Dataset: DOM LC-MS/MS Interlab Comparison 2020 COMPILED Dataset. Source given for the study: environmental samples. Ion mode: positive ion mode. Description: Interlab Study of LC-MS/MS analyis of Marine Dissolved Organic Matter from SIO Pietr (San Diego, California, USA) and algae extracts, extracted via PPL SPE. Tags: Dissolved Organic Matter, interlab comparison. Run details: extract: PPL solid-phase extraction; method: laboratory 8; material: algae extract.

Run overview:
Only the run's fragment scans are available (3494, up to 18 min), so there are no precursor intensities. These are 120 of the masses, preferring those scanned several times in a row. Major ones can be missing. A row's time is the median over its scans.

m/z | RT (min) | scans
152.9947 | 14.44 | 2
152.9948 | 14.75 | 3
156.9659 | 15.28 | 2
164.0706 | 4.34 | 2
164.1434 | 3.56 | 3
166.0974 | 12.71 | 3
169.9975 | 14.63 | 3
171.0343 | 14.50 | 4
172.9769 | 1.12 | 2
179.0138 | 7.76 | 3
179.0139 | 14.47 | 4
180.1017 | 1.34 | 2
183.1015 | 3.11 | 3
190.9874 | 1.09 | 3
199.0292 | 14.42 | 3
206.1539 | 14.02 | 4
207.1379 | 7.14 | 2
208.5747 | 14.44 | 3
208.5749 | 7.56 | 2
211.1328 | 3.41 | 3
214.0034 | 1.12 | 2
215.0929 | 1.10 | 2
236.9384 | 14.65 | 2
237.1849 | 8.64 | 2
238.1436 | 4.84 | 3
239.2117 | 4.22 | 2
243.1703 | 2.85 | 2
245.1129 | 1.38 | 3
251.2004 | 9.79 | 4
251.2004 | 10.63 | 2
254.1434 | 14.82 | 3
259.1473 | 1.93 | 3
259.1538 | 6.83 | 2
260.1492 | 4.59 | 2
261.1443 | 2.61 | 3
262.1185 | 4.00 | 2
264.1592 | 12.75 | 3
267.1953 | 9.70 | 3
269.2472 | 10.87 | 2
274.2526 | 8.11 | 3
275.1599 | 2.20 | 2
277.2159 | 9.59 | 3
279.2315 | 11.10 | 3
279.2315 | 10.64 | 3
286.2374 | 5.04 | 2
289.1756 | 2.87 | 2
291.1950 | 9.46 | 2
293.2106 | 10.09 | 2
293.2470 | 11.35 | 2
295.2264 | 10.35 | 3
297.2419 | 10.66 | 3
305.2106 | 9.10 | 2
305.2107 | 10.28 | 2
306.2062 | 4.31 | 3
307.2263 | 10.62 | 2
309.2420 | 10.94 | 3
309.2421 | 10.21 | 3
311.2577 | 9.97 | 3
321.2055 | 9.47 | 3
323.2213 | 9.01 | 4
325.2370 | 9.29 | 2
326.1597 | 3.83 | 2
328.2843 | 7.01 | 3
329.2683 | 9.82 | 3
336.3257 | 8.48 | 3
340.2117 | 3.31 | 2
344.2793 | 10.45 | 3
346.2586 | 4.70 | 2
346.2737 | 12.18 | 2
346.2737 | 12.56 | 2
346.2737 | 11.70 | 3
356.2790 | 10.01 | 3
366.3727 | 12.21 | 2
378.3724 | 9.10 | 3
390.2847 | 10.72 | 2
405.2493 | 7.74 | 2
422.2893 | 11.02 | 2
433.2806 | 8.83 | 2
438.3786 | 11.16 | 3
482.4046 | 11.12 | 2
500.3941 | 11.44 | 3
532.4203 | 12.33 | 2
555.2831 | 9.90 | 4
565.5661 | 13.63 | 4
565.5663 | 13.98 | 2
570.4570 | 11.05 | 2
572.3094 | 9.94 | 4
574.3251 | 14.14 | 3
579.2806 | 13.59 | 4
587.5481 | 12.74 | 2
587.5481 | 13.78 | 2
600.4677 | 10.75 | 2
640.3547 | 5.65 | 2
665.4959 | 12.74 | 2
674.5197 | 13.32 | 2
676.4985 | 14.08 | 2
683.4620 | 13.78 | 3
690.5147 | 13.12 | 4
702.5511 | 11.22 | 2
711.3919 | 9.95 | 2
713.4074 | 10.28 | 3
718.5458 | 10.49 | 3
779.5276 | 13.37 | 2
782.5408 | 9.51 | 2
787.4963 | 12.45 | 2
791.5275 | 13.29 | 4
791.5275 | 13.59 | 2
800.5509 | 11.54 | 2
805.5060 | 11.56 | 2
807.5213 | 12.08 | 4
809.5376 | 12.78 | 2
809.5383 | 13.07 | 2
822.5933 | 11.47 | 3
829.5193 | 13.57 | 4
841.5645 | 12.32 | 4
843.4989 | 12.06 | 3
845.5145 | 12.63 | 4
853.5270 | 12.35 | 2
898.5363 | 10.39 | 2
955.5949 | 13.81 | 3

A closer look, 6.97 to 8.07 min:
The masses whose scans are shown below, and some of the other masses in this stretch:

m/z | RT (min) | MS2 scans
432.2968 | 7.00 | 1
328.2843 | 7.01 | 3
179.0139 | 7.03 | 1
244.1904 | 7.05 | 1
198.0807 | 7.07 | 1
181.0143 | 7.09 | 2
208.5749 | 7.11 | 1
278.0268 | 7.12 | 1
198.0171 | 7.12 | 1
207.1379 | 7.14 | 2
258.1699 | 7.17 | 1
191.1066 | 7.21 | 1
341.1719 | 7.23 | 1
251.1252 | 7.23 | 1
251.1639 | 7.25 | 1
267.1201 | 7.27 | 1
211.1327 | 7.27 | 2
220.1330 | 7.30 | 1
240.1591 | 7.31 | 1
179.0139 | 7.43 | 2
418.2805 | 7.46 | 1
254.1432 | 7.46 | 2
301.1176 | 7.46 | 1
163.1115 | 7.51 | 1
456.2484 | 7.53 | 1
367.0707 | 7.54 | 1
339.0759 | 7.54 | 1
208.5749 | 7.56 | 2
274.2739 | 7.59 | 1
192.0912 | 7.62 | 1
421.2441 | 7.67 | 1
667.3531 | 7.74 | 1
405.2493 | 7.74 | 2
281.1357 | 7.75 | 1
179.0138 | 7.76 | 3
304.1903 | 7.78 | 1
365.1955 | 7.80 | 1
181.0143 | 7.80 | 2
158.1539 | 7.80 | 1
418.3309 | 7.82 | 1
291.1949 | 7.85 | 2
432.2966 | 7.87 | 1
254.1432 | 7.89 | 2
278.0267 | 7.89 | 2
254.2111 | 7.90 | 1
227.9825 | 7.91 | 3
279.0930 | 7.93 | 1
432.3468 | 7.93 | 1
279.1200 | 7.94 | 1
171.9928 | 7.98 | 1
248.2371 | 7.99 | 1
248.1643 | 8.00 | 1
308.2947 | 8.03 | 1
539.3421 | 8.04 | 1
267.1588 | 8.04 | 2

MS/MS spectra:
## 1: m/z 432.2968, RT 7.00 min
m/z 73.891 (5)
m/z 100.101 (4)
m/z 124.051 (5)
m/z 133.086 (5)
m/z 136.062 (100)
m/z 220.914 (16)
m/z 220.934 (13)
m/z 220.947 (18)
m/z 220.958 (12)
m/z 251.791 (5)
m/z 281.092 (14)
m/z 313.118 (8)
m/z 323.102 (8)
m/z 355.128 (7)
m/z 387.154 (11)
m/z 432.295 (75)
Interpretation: Small ions: 136.062 C5H6N5+, 133.086 C6H13O3+, 124.051 C5H6N3O+.

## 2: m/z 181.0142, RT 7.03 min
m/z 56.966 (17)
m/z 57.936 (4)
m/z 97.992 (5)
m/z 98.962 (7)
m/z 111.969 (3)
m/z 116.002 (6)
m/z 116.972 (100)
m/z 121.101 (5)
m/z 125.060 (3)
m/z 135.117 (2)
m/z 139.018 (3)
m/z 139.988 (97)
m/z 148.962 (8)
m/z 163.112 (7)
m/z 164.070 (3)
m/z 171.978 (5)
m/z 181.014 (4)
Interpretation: Likely inorganic or metal-containing ion.

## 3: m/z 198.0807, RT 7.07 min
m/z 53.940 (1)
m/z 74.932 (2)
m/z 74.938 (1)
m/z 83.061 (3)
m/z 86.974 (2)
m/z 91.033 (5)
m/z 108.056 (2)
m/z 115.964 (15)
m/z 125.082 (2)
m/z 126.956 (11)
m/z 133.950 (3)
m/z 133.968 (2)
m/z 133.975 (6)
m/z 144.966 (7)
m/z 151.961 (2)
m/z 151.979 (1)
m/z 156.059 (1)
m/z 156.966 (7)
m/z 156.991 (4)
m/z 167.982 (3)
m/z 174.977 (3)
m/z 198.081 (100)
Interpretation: Ion formula probably C7H12N5S+. This spectrum alone may not be enough to confirm it.

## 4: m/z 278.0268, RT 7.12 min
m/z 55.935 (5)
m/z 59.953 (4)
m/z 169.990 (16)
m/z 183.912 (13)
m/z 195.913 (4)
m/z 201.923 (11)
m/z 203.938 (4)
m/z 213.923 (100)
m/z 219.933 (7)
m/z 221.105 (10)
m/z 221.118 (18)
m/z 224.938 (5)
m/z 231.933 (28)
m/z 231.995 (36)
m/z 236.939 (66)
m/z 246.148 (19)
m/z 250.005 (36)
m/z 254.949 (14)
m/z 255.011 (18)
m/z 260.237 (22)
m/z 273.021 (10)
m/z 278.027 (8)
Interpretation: Likely inorganic or metal-containing ion.

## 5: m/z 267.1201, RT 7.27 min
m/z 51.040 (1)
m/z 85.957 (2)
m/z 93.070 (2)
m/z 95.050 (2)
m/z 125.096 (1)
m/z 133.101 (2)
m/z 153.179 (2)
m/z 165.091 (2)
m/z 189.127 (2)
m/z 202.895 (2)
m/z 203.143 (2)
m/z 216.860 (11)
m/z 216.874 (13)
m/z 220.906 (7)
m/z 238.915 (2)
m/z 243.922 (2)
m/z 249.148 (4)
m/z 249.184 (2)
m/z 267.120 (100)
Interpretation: Ion formula probably C12H20NaO5+. Another ion of the same compound would help confirm this.

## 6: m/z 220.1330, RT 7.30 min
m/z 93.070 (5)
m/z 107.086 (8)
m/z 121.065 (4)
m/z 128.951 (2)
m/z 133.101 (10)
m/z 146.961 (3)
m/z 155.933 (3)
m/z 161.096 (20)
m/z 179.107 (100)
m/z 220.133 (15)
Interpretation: The ion is C13H18NO2+.
Peaks: m/z 93.070 C7H9+ (loss of C6H9NO2) | m/z 107.086 C8H11+ (loss of C5H7NO2) | m/z 121.065 C8H9O+ (loss of C5H9NO) | m/z 133.101 C10H13+ (loss of C3H5NO2) | m/z 161.096 C11H13O+ (loss of C2H5NO) | m/z 179.107 C11H15O2+ (loss of C2H3N) | m/z 220.133 C13H18NO2+ (precursor)

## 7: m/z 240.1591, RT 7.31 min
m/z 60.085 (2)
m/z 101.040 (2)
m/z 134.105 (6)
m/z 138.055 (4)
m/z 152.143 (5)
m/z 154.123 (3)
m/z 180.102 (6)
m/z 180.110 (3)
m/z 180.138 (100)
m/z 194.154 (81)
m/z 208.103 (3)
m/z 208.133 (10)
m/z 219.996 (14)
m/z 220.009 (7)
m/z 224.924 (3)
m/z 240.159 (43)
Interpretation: Ion C13H22NO3+, likely [M+H]+ of C13H21NO3; structure open.
Peaks: m/z 152.143 C10H18N+ (loss of C3H4O3) | m/z 180.102 C10H14NO2+ (loss of C3H8O) | m/z 180.138 C11H18NO+ (loss of C2H4O2) | m/z 194.154 C12H20NO+ (loss of CH2O2) | m/z 208.133 C12H18NO2+ (loss of CH4O) | m/z 240.159 C13H22NO3+ (precursor)

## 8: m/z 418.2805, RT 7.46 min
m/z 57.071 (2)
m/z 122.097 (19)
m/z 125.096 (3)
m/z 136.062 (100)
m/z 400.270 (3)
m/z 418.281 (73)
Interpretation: Ion C22H36N5O3+, likely [M+H]+ of C22H35N5O3; structure open.
Peaks: m/z 122.097 C8H12N+ | m/z 136.062 C5H6N5+ | m/z 418.281 C22H36N5O3+ (precursor)
Chance of each structure for C22H35N5O3 [M+H]+: O=C(O)CCCCCCCCCCCCCCCC(=O)Nc1ncnc2nc[nH]c12 (in silico) 15% | CCCCCCCCCCCC(=O)Nc1ncnc2c1ncn2C1CCC(CO)O1 5% | not listed 80%

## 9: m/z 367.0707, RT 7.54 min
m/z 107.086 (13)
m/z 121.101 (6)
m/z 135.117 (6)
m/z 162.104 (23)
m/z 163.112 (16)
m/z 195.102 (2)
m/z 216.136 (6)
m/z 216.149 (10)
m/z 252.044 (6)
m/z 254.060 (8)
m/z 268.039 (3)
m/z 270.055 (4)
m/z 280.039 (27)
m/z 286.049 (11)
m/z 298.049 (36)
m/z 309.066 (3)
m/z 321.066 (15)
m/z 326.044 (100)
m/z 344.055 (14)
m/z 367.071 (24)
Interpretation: Likely iron adduct ion: FeC15H21NO6+.

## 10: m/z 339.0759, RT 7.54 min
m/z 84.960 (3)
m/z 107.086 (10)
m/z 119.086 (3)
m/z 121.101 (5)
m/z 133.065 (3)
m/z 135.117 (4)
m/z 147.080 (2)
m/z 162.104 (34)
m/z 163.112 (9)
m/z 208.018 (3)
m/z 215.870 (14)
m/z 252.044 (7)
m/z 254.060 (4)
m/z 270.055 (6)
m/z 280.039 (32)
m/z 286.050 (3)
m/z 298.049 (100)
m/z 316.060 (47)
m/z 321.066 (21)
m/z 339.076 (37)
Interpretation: Losses from the precursor: H2O to 321.066. Small ions: 163.112 C11H15O+, 121.101 C9H13+, 107.086 C8H11+.

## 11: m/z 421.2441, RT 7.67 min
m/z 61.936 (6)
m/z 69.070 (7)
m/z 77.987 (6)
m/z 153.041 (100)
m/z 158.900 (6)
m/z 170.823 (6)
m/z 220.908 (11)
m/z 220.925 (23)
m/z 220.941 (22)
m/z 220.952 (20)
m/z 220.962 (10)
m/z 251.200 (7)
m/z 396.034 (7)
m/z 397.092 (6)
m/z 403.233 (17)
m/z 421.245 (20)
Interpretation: The ion is C21H33N4O5+. This scan alone may not settle the call.

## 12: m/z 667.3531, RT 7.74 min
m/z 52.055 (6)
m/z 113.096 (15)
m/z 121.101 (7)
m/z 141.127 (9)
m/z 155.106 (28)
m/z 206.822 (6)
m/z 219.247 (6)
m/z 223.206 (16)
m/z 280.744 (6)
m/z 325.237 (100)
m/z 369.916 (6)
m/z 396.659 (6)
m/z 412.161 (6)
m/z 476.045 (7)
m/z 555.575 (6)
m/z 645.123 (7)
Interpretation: Small ions: 141.127 C9H17O+, 121.101 C9H13+, 113.096 C7H13O+.

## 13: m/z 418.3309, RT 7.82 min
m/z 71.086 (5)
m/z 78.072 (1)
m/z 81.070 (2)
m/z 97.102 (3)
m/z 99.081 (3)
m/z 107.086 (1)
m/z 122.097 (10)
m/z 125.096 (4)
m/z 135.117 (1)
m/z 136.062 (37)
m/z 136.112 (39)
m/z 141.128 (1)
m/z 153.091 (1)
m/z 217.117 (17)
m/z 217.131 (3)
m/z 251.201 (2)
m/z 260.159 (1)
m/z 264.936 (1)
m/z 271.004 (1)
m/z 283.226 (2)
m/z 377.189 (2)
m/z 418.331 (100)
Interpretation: Small ions: 136.112 C9H14N+, 136.062 C5H6N5+, 125.096 C8H13O+, 122.097 C8H12N+, 99.081 C6H11O+, 97.102 C7H13+, 71.086 C5H11+.

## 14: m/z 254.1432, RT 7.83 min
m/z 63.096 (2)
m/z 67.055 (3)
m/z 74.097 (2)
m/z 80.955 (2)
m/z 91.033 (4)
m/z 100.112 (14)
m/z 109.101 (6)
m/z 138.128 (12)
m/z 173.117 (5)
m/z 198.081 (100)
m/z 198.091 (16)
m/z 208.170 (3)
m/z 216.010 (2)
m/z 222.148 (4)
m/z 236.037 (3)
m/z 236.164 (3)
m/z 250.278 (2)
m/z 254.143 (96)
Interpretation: [M+H]+ of C11H19N5S, probably Irgarol, CSc1nc(NC2CC2)nc(NC(C)(C)C)n1.
Peaks: m/z 100.112 C6H14N+ (loss of C5H6N4S) | m/z 109.101 C8H13+ (loss of C3H7N5S) | m/z 138.128 C9H16N+ (loss of C2H4N4S) | m/z 198.081 C7H12N5S+ (loss of C4H8) | m/z 254.143 C11H20N5S+ (precursor)
Chance of each structure for C11H19N5S [M+H]+: Irgarol, CSc1nc(NC2CC2)nc(NC(C)(C)C)n1 89% | not listed 11%

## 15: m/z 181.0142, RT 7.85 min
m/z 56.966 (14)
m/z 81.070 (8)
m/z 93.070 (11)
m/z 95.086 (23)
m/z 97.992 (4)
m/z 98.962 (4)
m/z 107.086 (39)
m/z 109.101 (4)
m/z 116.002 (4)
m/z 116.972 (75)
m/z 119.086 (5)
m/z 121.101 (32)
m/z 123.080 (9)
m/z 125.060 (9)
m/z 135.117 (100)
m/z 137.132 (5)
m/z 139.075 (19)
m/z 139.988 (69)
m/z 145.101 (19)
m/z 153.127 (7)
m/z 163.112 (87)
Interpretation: Likely inorganic or metal-containing ion. This scan alone may not settle the call.

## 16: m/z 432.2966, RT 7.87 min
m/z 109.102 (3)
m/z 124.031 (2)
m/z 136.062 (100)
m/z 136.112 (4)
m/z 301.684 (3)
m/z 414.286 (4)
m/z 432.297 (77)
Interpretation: Ion C23H38N5O3+, likely [M+H]+ of C23H37N5O3; structure open.
Peaks: m/z 136.062 C5H6N5+ | m/z 432.297 C23H38N5O3+ (precursor)
Chance of each structure for C23H37N5O3 [M+H]+: O=C(O)CCCCCCCCCCCCCCCCC(=O)Nc1ncnc2nc[nH]c12 (in silico) 14% | 9-(6-aminopurin-9-yl)-8-oxooctadecanoic acid, CCCCCCCCCC(C(=O)CCCCCCC(=O)O)n1cnc2c(N)ncnc21 4% | 10-(6-aminopurin-9-yl)-8-oxooctadecanoic acid, CCCCCCCCC(CC(=O)CCCCCCC(=O)O)n1cnc2c(N)ncnc21 3% | not listed 79%

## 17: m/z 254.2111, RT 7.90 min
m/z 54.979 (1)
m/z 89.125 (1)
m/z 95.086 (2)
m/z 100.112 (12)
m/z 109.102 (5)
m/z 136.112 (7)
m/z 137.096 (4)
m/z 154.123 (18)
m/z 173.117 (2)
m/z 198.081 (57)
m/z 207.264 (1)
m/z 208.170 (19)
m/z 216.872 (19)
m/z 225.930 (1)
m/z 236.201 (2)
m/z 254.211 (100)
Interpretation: Ion formula probably C15H28NO2+.

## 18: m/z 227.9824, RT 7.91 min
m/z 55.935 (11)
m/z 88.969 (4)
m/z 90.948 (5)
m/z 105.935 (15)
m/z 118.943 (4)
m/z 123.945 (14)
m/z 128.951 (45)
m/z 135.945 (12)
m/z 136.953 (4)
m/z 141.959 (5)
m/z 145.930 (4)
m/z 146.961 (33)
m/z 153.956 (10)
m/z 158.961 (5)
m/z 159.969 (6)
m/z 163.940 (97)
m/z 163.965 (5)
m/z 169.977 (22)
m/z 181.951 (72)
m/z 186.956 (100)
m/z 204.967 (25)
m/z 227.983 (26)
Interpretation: Likely inorganic or metal-containing ion.

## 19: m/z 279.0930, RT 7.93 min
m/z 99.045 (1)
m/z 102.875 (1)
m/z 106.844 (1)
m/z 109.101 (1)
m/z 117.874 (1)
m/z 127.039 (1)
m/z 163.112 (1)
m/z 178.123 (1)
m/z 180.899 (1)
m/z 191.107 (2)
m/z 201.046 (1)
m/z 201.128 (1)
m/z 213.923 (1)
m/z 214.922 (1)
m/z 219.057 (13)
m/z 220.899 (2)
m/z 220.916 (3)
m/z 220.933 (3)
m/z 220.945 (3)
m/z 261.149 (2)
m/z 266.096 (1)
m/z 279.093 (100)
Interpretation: Ion formula probably C18H16OP+. This scan alone may not settle the call.

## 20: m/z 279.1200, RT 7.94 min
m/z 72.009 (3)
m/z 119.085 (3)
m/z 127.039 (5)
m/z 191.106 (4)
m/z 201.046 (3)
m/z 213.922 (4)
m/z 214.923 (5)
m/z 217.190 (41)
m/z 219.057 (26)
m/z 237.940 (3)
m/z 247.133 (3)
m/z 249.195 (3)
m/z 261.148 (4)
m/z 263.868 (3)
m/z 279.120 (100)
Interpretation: The ion is C13H20NaO5+. Another ion of the same compound would help confirm this.

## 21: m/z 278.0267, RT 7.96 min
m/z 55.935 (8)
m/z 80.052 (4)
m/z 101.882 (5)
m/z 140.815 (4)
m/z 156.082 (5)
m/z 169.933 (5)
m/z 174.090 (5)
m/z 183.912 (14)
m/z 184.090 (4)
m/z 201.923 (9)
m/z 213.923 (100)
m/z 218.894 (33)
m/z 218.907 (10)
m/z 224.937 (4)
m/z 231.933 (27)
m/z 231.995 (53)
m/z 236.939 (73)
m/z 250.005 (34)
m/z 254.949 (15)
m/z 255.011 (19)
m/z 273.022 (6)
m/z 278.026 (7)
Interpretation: Likely inorganic or metal-containing ion.

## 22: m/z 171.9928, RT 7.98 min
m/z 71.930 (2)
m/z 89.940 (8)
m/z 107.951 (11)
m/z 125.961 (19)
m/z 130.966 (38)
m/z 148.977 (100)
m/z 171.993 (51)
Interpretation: Likely inorganic or metal-containing ion.

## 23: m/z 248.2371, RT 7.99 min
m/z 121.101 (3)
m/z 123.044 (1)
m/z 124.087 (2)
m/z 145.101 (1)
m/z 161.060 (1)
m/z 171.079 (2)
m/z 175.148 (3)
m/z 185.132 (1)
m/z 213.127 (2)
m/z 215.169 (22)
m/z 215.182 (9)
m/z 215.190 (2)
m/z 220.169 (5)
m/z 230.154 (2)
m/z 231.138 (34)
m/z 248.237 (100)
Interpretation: Small ions: 121.101 C9H13+.

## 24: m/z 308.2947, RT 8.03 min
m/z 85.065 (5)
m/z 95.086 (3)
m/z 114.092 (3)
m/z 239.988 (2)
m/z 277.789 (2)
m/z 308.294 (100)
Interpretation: Ion C20H38NO+, likely [M+H]+ of C20H37NO; structure open.
Peaks: m/z 85.065 C5H9O+ | m/z 95.086 C7H11+ | m/z 114.092 C6H12NO+ (loss of C14H26) | m/z 308.294 C20H38NO+ (precursor)

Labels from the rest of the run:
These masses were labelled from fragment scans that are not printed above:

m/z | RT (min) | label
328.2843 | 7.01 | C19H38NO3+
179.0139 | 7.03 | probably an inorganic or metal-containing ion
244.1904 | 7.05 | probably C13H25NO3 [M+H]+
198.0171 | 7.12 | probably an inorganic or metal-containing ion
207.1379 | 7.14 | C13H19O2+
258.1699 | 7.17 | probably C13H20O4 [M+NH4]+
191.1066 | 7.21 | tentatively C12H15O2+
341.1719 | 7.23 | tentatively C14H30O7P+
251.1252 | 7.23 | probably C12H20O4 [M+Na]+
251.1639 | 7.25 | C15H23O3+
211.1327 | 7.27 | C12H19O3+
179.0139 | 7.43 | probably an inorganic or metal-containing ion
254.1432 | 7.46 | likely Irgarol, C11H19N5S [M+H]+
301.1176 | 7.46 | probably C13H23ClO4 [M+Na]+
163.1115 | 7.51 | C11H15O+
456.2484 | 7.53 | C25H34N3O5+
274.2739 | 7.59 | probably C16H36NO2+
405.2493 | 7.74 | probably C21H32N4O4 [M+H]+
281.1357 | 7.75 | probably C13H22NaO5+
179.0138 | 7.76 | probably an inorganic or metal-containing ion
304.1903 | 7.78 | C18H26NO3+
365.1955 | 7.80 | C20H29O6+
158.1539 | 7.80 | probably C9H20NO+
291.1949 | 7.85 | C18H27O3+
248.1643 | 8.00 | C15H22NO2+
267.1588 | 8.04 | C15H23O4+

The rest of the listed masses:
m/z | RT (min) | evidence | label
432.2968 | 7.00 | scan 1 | no label
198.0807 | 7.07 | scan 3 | tentatively C7H12N5S+
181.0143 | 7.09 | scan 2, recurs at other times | probably an inorganic or metal-containing ion (perhaps background, or a peak's tail)
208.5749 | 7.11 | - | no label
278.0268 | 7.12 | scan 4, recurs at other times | probably an inorganic or metal-containing ion (perhaps background, or a peak's tail)
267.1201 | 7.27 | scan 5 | tentatively C12H20NaO5+
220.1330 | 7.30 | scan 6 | C13H18NO2+
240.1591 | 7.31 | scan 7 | probably C13H21NO3 [M+H]+
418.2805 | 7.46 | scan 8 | probably C22H35N5O3 [M+H]+
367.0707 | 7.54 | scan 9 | probably an iron adduct ion
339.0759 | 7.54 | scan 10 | no label
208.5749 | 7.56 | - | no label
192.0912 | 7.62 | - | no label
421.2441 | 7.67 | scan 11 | probably C21H33N4O5+
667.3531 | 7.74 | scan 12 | no label
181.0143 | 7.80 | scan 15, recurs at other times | probably an inorganic or metal-containing ion (perhaps background, or a peak's tail)
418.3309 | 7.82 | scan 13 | no label
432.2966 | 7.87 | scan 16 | probably C23H37N5O3 [M+H]+
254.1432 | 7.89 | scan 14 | likely Irgarol, C11H19N5S [M+H]+
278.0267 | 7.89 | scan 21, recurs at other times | probably an inorganic or metal-containing ion (perhaps background, or a peak's tail)
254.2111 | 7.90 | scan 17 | tentatively C15H28NO2+
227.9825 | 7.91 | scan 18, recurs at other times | probably an inorganic or metal-containing ion (perhaps background, or a peak's tail)
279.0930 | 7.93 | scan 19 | tentatively C18H16OP+
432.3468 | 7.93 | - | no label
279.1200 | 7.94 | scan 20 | probably C13H20NaO5+
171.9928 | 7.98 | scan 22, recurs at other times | probably an inorganic or metal-containing ion (perhaps background, or a peak's tail)
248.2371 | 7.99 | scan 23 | no label
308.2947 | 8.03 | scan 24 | probably C20H37NO [M+H]+
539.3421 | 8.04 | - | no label